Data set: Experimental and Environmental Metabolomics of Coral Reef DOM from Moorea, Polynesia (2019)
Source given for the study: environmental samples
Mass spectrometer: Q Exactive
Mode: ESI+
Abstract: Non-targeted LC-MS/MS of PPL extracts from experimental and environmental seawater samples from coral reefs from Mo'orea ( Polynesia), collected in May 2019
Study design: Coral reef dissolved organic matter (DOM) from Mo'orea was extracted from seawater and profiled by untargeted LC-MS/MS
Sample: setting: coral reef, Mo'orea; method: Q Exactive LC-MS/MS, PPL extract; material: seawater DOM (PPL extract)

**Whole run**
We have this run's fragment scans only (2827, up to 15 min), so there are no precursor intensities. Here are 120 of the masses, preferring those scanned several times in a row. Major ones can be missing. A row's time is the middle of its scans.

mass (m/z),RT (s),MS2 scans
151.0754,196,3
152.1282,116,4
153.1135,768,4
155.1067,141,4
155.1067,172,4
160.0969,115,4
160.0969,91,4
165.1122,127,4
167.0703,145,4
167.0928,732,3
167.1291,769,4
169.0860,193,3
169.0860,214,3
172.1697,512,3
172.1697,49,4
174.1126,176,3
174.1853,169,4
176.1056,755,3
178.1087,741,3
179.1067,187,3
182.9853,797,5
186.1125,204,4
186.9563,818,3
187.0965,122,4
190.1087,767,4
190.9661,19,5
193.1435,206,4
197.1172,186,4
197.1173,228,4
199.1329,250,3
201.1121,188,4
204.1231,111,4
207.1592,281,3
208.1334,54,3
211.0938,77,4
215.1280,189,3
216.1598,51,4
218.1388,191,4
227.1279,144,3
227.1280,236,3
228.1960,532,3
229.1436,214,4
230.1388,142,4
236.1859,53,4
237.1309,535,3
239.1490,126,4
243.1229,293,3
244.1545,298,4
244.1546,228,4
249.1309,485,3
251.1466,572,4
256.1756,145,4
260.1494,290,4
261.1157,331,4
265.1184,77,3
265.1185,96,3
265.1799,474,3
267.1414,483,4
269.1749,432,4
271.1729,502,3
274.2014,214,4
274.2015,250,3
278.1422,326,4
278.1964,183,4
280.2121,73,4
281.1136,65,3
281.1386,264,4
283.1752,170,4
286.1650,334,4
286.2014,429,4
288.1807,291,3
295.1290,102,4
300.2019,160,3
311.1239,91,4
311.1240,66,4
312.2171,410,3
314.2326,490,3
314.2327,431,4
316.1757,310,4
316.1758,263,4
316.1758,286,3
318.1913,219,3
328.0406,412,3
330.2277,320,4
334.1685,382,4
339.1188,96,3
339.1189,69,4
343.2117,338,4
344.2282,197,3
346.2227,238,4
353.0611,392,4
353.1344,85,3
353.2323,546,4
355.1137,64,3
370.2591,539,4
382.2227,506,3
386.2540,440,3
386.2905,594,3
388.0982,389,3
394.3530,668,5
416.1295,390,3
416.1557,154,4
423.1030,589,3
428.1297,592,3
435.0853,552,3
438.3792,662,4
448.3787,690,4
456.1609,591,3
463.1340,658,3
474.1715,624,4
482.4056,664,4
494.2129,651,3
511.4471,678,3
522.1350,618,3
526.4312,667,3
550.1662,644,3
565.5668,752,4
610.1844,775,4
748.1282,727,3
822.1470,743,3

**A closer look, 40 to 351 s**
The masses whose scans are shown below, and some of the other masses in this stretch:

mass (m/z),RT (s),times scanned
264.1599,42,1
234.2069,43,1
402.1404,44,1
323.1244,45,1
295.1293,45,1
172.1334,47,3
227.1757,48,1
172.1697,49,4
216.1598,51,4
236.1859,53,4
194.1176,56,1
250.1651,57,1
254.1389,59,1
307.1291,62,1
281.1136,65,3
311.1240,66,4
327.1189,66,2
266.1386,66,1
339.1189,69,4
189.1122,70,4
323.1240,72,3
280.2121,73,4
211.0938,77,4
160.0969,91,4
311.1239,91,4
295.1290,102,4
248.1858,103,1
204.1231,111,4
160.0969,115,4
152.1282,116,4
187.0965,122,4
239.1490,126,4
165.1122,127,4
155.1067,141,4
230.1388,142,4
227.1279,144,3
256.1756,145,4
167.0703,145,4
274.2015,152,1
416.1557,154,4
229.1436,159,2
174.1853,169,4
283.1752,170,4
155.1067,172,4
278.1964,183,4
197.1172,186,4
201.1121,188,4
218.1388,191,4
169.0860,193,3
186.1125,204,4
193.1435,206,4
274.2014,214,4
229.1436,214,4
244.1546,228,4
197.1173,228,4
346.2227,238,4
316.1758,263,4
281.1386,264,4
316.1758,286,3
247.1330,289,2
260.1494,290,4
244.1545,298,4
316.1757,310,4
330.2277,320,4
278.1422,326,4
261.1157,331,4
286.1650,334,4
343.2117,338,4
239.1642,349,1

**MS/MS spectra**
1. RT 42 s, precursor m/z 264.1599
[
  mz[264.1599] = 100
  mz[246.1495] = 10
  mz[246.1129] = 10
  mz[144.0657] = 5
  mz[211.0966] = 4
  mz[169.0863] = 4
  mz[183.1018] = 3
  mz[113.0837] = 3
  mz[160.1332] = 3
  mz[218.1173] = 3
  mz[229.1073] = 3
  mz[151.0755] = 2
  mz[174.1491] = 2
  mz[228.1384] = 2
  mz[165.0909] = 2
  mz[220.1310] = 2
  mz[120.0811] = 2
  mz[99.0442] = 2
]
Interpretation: Best ion formula, uncertain: C15H22NO3+. (p = 0.81).
Peaks: 264.1599 C15H22NO3+ precursor; 246.1495 C15H20NO2+ (loss of H2O); 228.1384 C15H18NO+ (loss of 2 H2O); 218.1173 C13H16NO2+ (loss of C2H6O); 183.1018 C10H15O3+ (loss of C5H7N); 169.0863 C9H13O3+ (loss of C6H9N); 165.0909 C10H13O2+ (loss of C5H9NO); 160.1332 C8H18NO2+; 151.0755 C9H11O2+; 144.0657 C6H10NO3+; 120.0811 C8H10N+; 99.0442 C5H7O2+

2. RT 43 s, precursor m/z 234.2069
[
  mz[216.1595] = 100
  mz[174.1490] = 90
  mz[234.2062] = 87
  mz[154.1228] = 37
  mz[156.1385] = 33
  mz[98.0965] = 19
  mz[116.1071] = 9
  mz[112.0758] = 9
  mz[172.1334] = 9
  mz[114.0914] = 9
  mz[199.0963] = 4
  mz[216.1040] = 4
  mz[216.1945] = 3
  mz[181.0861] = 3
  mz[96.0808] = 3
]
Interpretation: Composition C12H28NO3+; not identified further. This scan alone may not settle the call. (p = 0.97).
Peaks: 234.2062 C12H28NO3+ precursor; 174.1490 C9H20NO2+ (loss of C3H8O); 172.1334 C9H18NO2+; 156.1385 C9H18NO+; 154.1228 C9H16NO+; 116.1071 C6H14NO+; 114.0914 C6H12NO+; 112.0758 C6H10NO+; 98.0965 C6H12N+

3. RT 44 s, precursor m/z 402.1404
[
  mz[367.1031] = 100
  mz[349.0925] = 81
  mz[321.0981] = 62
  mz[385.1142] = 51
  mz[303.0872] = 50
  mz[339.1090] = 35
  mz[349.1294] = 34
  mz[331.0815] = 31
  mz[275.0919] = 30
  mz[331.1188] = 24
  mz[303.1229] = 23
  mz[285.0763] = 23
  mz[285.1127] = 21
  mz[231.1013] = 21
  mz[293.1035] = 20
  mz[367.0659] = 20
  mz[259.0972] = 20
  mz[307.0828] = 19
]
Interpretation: C17H24NO10+; most likely C17H20O10 as [M+NH4]+. No structure assigned. (p = 0.94).
Peaks: 385.1142 C17H21O10+ (loss of NH3); 367.1031 C17H19O9+ (loss of H2O + NH3); 349.0925 C17H17O8+ (loss of 2 H2O + NH3); 331.0815 C17H15O7+; 321.0981 C16H17O7+; 303.0872 C16H15O6+; 285.0763 C16H13O5+; 275.0919 C15H15O5+; 259.0972 C15H15O4+; 231.1013 C14H15O3+

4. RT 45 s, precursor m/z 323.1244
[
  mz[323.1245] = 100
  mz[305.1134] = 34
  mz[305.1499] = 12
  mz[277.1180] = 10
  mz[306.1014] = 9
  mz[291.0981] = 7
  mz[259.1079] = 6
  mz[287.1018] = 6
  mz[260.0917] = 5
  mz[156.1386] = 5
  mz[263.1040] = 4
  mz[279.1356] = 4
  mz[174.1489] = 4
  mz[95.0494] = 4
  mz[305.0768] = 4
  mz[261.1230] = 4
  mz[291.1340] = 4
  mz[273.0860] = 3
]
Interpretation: Composition C15H19N2O6+; not identified further. (p = 0.99).
Peaks: 323.1245 C15H19N2O6+ precursor; 305.1134 C15H17N2O5+ (loss of H2O); 291.0981 C14H15N2O5+ (loss of CH4O); 277.1180 C14H17N2O4+ (loss of CH2O2); 261.1230 C14H17N2O3+ (loss of CH2O3); 260.0917 C14H14NO4+ (loss of CH5NO2); 259.1079 C14H15N2O3+ (loss of CH2O2 + H2O); 95.0494 C6H7O+

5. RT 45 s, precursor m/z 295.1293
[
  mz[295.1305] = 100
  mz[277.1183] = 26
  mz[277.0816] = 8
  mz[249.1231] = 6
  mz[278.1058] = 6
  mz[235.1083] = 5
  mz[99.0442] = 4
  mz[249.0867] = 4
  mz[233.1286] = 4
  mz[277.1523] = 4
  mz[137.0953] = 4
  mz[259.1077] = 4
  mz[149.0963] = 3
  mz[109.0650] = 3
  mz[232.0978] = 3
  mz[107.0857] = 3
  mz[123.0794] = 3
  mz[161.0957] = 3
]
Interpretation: Composition C14H19N2O5+; not identified further. (p = 1.00).
Peaks: 295.1305 C14H19N2O5+ precursor; 277.1183 C14H17N2O4+ (loss of H2O); 259.1077 C14H15N2O3+ (loss of 2 H2O); 249.1231 C13H17N2O3+ (loss of CH2O2); 249.0867 C12H13N2O4+ (loss of C2H6O); 235.1083 C12H15N2O3+ (loss of C2H4O2); 233.1286 C13H17N2O2+ (loss of CH2O3); 232.0978 C13H14NO3+ (loss of CH5NO2); 161.0957 C11H13O+; 137.0953 C9H13O+; 109.0650 C7H9O+; 107.0857 C8H11+; 99.0442 C5H7O2+

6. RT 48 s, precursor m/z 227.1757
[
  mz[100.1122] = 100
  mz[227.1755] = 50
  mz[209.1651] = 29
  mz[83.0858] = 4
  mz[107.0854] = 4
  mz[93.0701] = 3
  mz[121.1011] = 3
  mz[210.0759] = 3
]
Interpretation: Composition C12H23N2O2+; not identified further. (p = 1.00).
Peaks: 227.1755 C12H23N2O2+ precursor; 209.1651 C12H21N2O+ (loss of H2O); 100.1122 C6H14N+; 83.0858 C6H11+

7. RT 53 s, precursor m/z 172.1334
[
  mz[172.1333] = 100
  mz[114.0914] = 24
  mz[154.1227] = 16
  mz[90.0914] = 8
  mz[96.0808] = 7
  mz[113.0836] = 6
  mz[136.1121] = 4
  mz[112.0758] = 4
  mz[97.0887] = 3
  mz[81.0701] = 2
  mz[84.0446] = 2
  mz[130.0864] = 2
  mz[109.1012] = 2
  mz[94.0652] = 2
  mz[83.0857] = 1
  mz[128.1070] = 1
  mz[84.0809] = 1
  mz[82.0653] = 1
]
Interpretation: Composition C9H18NO2+; not identified further. (p = 1.00).
Peaks: 172.1333 C9H18NO2+ precursor; 154.1227 C9H16NO+ (loss of H2O); 136.1121 C9H14N+ (loss of 2 H2O); 130.0864 C6H12NO2+ (loss of C3H6); 128.1070 C7H14NO+ (loss of C2H4O); 114.0914 C6H12NO+ (loss of C3H6O); 112.0758 C6H10NO+ (loss of C3H8O); 109.1012 C8H13+ (loss of CH5NO2); 96.0808 C6H10N+ (loss of C3H8O2); 94.0652 C6H8N+; 90.0914 C4H12NO+ (loss of C5H6O); 84.0809 C5H10N+ (loss of C4H8O2); 84.0446 C4H6NO+ (loss of C5H12O); 83.0857 C6H11+ (loss of C3H7NO2); 82.0653 C5H8N+ (loss of C4H10O2); 81.0701 C6H9+ (loss of C3H9NO2)

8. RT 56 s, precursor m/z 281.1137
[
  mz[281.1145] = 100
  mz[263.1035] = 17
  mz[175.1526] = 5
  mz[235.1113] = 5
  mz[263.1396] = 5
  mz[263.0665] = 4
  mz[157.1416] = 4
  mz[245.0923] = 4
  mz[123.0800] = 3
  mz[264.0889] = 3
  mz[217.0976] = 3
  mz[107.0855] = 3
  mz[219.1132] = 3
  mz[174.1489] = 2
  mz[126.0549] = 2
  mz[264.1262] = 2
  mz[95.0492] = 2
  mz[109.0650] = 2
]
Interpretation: Composition C13H17N2O5+; not identified further. (p = 0.98).
Peaks: 281.1145 C13H17N2O5+ precursor; 263.1035 C13H15N2O4+ (loss of H2O); 245.0923 C13H13N2O3+ (loss of 2 H2O); 219.1132 C12H15N2O2+ (loss of CH2O3); 217.0976 C12H13N2O2+ (loss of CH2O2 + H2O); 126.0549 C6H8NO2+; 109.0650 C7H9O+; 107.0855 C8H11+; 95.0492 C6H7O+

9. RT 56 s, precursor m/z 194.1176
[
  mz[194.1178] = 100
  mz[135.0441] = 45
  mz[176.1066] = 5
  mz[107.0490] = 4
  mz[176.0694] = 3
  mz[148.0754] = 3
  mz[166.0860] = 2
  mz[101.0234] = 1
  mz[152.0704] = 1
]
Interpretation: Composition C11H16NO2+; not identified further. (p = 1.00).
Peaks: 194.1178 C11H16NO2+ precursor; 176.1066 C11H14NO+ (loss of H2O); 148.0754 C9H10NO+ (loss of C2H6O); 135.0441 C8H7O2+ (loss of C3H9N); 107.0490 C7H7O+ (loss of C4H9NO)

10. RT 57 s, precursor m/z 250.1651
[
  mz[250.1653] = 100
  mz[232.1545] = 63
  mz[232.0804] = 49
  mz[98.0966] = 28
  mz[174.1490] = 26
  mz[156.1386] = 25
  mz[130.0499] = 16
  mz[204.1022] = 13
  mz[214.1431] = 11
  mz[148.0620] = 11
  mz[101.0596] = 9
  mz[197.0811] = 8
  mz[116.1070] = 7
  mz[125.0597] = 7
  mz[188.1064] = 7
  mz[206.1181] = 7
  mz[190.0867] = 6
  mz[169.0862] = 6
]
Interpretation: C11H24NO5+; most likely C11H23NO5 as [M+H]+. No structure assigned. (p = 0.84).
Peaks: 250.1653 C11H24NO5+ precursor; 232.1545 C11H22NO4+ (loss of H2O); 214.1431 C11H20NO3+ (loss of 2 H2O); 174.1490 C9H20NO2+ (loss of C2H4O3); 169.0862 C9H13O3+; 156.1386 C9H18NO+ (loss of C2H6O4); 130.0499 C5H8NO3+; 125.0597 C7H9O2+; 116.1070 C6H14NO+; 101.0596 C5H9O2+; 98.0966 C6H12N+

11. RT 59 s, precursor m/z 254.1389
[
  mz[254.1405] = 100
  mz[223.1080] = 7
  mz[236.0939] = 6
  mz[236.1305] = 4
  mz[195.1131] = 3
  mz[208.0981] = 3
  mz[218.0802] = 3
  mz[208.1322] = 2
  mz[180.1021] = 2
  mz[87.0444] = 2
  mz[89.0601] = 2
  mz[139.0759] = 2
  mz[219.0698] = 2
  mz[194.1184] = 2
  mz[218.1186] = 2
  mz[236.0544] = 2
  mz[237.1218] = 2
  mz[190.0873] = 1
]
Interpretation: Precursor loses 2 H2O to 218.1186, C2H6O to 208.0981, C2H4O2 to 194.1184. Small ions: 139.0759 C8H11O2+, 89.0601 C4H9O2+, 87.0444 C4H7O2+.

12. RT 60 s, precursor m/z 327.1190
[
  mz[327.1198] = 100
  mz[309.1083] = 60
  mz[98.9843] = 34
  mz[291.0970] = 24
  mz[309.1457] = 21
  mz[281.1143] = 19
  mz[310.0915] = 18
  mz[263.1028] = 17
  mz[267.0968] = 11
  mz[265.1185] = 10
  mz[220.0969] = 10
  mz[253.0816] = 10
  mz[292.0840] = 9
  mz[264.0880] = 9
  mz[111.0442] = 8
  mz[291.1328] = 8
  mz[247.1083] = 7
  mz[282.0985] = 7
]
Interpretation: Composition C14H19N2O7+; not identified further. (p = 0.92).
Peaks: 327.1198 C14H19N2O7+ precursor; 310.0915 C14H16NO7+ (loss of NH3); 309.1083 C14H17N2O6+ (loss of H2O); 291.0970 C14H15N2O5+ (loss of 2 H2O); 281.1143 C13H17N2O5+ (loss of CH2O2); 267.0968 C12H15N2O5+ (loss of C2H4O2); 265.1185 C13H17N2O4+ (loss of CH2O3); 263.1028 C13H15N2O4+ (loss of CH2O2 + H2O); 253.0816 C11H13N2O5+ (loss of C3H6O2); 247.1083 C13H15N2O3+ (loss of CH4O4); 220.0969 C12H14NO3+; 111.0442 C6H7O2+

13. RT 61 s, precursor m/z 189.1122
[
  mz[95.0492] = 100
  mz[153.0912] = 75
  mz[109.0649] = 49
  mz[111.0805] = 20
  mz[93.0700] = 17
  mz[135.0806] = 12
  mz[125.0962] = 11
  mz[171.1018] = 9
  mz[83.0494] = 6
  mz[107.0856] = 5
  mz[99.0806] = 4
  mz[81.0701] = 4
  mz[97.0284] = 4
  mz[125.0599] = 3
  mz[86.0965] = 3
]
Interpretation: C9H17O4+; most likely C9H16O4 as [M+H]+. No structure assigned. (p = 0.88).
Peaks: 171.1018 C9H15O3+ (loss of H2O); 153.0912 C9H13O2+ (loss of 2 H2O); 125.0962 C8H13O+ (loss of CH2O2 + H2O); 111.0805 C7H11O+ (loss of C2H6O3); 109.0649 C7H9O+; 107.0856 C8H11+; 95.0492 C6H7O+; 93.0700 C7H9+; 83.0494 C5H7O+

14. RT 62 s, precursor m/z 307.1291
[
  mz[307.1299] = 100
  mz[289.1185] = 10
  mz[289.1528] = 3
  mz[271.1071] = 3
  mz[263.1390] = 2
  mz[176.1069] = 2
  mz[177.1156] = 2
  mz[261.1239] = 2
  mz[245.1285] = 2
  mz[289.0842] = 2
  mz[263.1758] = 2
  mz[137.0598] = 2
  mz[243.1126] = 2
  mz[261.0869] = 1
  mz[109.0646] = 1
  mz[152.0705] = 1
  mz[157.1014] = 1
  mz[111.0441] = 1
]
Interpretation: Composition C15H19N2O5+; not identified further. (p = 1.00).
Peaks: 307.1299 C15H19N2O5+ precursor; 289.1185 C15H17N2O4+ (loss of H2O); 271.1071 C15H15N2O3+ (loss of 2 H2O); 263.1390 C14H19N2O3+ (loss of CO2); 261.1239 C14H17N2O3+ (loss of CH2O2); 261.0869 C13H13N2O4+ (loss of C2H6O); 245.1285 C14H17N2O2+ (loss of CH2O3); 243.1126 C14H15N2O2+ (loss of CH2O2 + H2O); 177.1156 C11H15NO+•; 176.1069 C11H14NO+; 157.1014 C12H13+; 152.0705 C8H10NO2+; 137.0598 C8H9O2+; 111.0441 C6H7O2+; 109.0646 C7H9O+

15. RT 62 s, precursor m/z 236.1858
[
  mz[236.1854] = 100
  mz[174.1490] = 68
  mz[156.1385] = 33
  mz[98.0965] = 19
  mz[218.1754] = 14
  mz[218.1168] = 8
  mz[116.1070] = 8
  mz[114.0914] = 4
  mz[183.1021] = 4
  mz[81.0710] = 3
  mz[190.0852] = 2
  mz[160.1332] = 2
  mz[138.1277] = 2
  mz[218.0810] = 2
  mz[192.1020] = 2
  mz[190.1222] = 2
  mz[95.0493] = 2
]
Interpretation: Composition C11H26NO4+; not identified further. (p = 1.00).
Peaks: 236.1854 C11H26NO4+ precursor; 218.1754 C11H24NO3+ (loss of H2O); 174.1490 C9H20NO2+ (loss of C2H6O2); 156.1385 C9H18NO+; 116.1070 C6H14NO+; 114.0914 C6H12NO+; 98.0965 C6H12N+

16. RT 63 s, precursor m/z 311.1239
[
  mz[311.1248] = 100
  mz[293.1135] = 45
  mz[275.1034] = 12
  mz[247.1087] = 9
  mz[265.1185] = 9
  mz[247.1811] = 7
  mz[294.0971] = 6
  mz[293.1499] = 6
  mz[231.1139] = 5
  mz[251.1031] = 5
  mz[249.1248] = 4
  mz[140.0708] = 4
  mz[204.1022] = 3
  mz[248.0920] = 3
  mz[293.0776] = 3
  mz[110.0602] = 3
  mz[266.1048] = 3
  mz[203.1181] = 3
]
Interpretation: C14H19N2O6+; most likely C14H18N2O6 as [M+H]+. No structure assigned. (p = 0.86).
Peaks: 311.1248 C14H19N2O6+ precursor; 294.0971 C14H16NO6+ (loss of NH3); 293.1135 C14H17N2O5+ (loss of H2O); 275.1034 C14H15N2O4+ (loss of 2 H2O); 265.1185 C13H17N2O4+ (loss of CH2O2); 251.1031 C12H15N2O4+ (loss of C2H4O2); 248.0920 C13H14NO4+ (loss of CH5NO2); 247.1087 C13H15N2O3+ (loss of CH2O2 + H2O); 231.1139 C13H15N2O2+ (loss of CH4O4); 204.1022 C12H14NO2+; 203.1181 C12H15N2O+; 140.0708 C7H10NO2+; 110.0602 C6H8NO+

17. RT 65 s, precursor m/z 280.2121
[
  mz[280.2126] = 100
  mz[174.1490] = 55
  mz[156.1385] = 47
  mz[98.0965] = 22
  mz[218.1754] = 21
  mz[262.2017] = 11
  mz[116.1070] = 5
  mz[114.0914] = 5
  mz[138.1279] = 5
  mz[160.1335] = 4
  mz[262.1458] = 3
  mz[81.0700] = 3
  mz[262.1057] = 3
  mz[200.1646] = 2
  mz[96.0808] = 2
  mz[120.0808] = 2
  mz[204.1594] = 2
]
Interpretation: Composition C13H30NO5+; not identified further. (p = 0.99).
Peaks: 280.2126 C13H30NO5+ precursor; 262.2017 C13H28NO4+ (loss of H2O); 218.1754 C11H24NO3+ (loss of C2H6O2); 174.1490 C9H20NO2+; 160.1335 C8H18NO2+; 138.1279 C9H16N+; 116.1070 C6H14NO+; 114.0914 C6H12NO+; 98.0965 C6H12N+; 81.0700 C6H9+

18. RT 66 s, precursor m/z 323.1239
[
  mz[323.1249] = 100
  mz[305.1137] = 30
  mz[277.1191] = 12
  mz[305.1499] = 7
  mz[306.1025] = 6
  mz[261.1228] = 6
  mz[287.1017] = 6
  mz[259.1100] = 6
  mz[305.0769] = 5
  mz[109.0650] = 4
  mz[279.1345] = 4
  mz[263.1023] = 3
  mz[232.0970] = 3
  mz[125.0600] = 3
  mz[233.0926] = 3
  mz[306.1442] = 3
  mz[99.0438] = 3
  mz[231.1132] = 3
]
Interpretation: Composition C15H19N2O6+; not identified further. (p = 0.99).
Peaks: 323.1249 C15H19N2O6+ precursor; 305.1137 C15H17N2O5+ (loss of H2O); 279.1345 C14H19N2O4+ (loss of CO2); 277.1191 C14H17N2O4+ (loss of CH2O2); 263.1023 C13H15N2O4+ (loss of C2H4O2); 261.1228 C14H17N2O3+ (loss of CH2O3); 233.0926 C12H13N2O3+ (loss of C3H6O3); 232.0970 C13H14NO3+ (loss of C2H5NO3); 231.1132 C13H15N2O2+ (loss of C2H4O4); 125.0600 C7H9O2+; 109.0650 C7H9O+; 99.0438 C5H7O2+

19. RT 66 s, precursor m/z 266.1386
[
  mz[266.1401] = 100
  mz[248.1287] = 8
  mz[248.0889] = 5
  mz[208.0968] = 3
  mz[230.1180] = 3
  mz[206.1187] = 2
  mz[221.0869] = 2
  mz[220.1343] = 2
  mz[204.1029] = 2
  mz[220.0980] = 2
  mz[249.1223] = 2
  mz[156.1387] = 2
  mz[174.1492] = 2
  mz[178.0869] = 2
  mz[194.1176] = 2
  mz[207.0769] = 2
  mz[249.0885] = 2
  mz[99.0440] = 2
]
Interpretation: Composition C14H20NO4+; not identified further. (p = 0.99).
Peaks: 266.1401 C14H20NO4+ precursor; 248.1287 C14H18NO3+ (loss of H2O); 230.1180 C14H16NO2+ (loss of 2 H2O); 220.1343 C13H18NO2+ (loss of CH2O2); 220.0980 C12H14NO3+ (loss of C2H6O); 208.0968 C11H14NO3+ (loss of C3H6O); 204.1029 C12H14NO2+ (loss of C2H6O2); 194.1176 C11H16NO2+ (loss of C3H4O2); 178.0869 C10H12NO2+ (loss of C4H8O2); 99.0440 C5H7O2+

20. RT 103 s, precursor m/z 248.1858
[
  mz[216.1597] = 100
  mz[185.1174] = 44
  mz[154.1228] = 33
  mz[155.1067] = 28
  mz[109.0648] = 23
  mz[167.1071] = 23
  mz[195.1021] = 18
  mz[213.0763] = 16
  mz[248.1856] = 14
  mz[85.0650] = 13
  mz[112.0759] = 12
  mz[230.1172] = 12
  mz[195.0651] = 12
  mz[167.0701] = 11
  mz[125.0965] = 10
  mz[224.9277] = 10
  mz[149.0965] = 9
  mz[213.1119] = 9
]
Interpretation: C12H26NO4+; most likely C12H25NO4 as [M+H]+. No structure assigned. (p = 0.84).
Peaks: 248.1856 C12H26NO4+ precursor; 216.1597 C11H22NO3+ (loss of CH4O); 185.1174 C10H17O3+; 167.1071 C10H15O2+; 155.1067 C9H15O2+; 154.1228 C9H16NO+; 125.0965 C8H13O+; 112.0759 C6H10NO+; 109.0648 C7H9O+; 85.0650 C5H9O+

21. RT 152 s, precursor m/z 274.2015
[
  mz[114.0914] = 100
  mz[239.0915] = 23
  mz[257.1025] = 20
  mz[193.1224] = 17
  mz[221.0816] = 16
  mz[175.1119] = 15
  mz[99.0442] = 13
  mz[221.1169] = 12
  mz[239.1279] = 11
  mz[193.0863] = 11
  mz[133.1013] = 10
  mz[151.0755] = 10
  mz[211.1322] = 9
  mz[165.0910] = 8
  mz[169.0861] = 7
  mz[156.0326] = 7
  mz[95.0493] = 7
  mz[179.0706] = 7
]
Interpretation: C14H28NO4+; most likely C14H27NO4 as [M+H]+. No structure assigned. This scan alone may not settle the call. (p = 0.74).
Peaks: 211.1322 C12H19O3+; 193.1224 C12H17O2+; 175.1119 C12H15O+; 114.0914 C6H12NO+; 99.0442 C5H7O2+; 95.0493 C6H7O+

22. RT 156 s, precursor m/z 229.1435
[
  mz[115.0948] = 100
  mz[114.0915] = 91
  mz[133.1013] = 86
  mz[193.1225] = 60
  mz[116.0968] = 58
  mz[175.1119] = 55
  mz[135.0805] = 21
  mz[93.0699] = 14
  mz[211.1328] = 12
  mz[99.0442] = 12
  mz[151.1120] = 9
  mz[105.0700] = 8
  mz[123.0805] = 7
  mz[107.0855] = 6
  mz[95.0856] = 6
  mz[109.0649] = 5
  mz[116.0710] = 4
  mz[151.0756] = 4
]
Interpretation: C12H21O4+; most likely C12H20O4 as [M+H]+. No structure assigned. (p = 0.88).
Peaks: 211.1328 C12H19O3+ (loss of H2O); 193.1225 C12H17O2+ (loss of 2 H2O); 175.1119 C12H15O+ (loss of 3 H2O); 151.1120 C10H15O+ (loss of C2H6O3); 109.0649 C7H9O+; 107.0855 C8H11+; 105.0700 C8H9+; 99.0442 C5H7O2+; 95.0856 C7H11+; 93.0699 C7H9+

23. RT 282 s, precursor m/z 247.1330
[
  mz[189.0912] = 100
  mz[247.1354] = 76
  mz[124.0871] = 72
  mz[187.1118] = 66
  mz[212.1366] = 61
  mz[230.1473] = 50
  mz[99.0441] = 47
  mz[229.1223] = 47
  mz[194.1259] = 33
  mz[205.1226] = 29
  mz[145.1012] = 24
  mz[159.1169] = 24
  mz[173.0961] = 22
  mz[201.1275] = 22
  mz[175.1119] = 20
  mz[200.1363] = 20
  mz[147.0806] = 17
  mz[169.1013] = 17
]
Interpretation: Precursor loses H2O to 229.1223, C2H2O to 205.1226, CH2O2 to 201.1275, C2H4O2 to 187.1118. Small ions: 169.1013 C13H13+, 159.1169 C12H15+, 145.1012 C11H13+, 124.0871 C6H10N3+, 99.0441 C5H7O2+.

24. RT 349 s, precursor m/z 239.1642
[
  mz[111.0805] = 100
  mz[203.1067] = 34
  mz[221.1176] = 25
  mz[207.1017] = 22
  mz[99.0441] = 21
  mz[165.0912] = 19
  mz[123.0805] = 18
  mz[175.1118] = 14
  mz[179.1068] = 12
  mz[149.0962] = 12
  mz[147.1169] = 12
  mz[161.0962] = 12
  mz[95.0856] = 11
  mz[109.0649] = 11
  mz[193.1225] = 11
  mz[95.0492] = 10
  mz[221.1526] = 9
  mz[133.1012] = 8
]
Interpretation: Composition C14H23O3+; not identified further. This scan alone may not settle the call. (p = 0.97).
Peaks: 193.1225 C12H17O2+ (loss of C2H6O); 179.1068 C11H15O2+ (loss of C3H8O); 175.1118 C12H15O+; 165.0912 C10H13O2+ (loss of C4H10O); 161.0962 C11H13O+; 147.1169 C11H15+ (loss of C3H8O3); 111.0805 C7H11O+; 109.0649 C7H9O+; 99.0441 C5H7O2+; 95.0856 C7H11+; 95.0492 C6H7O+

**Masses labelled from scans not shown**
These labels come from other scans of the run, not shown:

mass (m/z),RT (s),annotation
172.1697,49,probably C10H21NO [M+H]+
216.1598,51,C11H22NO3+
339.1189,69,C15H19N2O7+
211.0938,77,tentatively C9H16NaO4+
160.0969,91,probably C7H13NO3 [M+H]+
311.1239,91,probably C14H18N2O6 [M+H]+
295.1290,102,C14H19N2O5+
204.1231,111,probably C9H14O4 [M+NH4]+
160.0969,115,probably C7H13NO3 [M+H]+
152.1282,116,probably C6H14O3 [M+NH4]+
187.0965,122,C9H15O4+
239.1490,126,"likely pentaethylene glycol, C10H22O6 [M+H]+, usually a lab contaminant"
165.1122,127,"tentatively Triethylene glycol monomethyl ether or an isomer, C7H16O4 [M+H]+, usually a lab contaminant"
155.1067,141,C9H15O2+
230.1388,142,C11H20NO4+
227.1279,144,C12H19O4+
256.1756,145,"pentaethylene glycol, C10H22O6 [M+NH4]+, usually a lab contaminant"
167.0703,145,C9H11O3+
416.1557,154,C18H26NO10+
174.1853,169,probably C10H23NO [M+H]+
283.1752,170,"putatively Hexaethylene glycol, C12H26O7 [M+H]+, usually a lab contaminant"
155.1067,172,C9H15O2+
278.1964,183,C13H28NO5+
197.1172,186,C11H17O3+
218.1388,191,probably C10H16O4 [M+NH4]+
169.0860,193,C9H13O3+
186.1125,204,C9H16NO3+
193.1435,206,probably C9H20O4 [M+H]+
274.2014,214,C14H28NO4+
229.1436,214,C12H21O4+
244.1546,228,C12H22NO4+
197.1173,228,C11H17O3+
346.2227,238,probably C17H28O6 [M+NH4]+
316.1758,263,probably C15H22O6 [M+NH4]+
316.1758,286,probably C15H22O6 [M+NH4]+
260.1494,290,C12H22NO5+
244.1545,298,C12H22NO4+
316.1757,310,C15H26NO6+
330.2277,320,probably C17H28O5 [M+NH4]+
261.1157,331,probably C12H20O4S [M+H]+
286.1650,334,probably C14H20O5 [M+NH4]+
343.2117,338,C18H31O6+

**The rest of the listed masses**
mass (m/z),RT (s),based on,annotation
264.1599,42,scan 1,tentatively C15H22NO3+
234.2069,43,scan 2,probably C12H28NO3+
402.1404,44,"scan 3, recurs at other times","probably C17H20O10 [M+NH4]+ (perhaps background, or a peak's tail)"
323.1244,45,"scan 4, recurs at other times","C15H19N2O6+ (perhaps background, or a peak's tail)"
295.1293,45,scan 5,C14H19N2O5+
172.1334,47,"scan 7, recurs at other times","C9H18NO2+ (perhaps background, or a peak's tail)"
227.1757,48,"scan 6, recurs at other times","C12H23N2O2+ (perhaps background, or a peak's tail)"
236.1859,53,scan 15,C11H26NO4+
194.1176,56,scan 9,C11H16NO2+
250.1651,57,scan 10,probably C11H23NO5 [M+H]+
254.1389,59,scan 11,unknown
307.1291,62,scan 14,C15H19N2O5+
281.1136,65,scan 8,C13H17N2O5+
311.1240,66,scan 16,probably C14H18N2O6 [M+H]+
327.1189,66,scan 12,C14H19N2O7+
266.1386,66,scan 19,C14H20NO4+
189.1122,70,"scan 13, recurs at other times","probably C9H16O4 [M+H]+ (perhaps background, or a peak's tail)"
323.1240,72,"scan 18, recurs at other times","C15H19N2O6+ (perhaps background, or a peak's tail)"
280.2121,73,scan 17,C13H30NO5+
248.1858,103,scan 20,probably C12H25NO4 [M+H]+
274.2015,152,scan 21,probably C14H27NO4 [M+H]+
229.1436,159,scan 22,probably C12H20O4 [M+H]+
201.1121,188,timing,probably [M+H]+ of the molecule that gives 218.1388 (C10H16O4)
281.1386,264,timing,probably [M+H-H2O]+ of the molecule that gives 316.1758 (C15H22O6)
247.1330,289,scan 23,unknown
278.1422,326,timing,probably [M+NH4]+ of the molecule that gives 261.1157 (C12H20O4S)
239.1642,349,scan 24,probably C14H23O3+

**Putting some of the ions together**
- At 191 s, 2 masses probably come from one molecule, C10H16O4: 218.1388 [M+NH4]+ and 201.1121 [M+H]+.
- At 263 s, 2 masses probably come from one molecule, C15H22O6: 316.1758 [M+NH4]+ and 281.1386 [M+H-H2O]+.
- At 331 s, 2 masses probably come from one molecule, C12H20O4S: 261.1157 [M+H]+ and 278.1422 [M+NH4]+.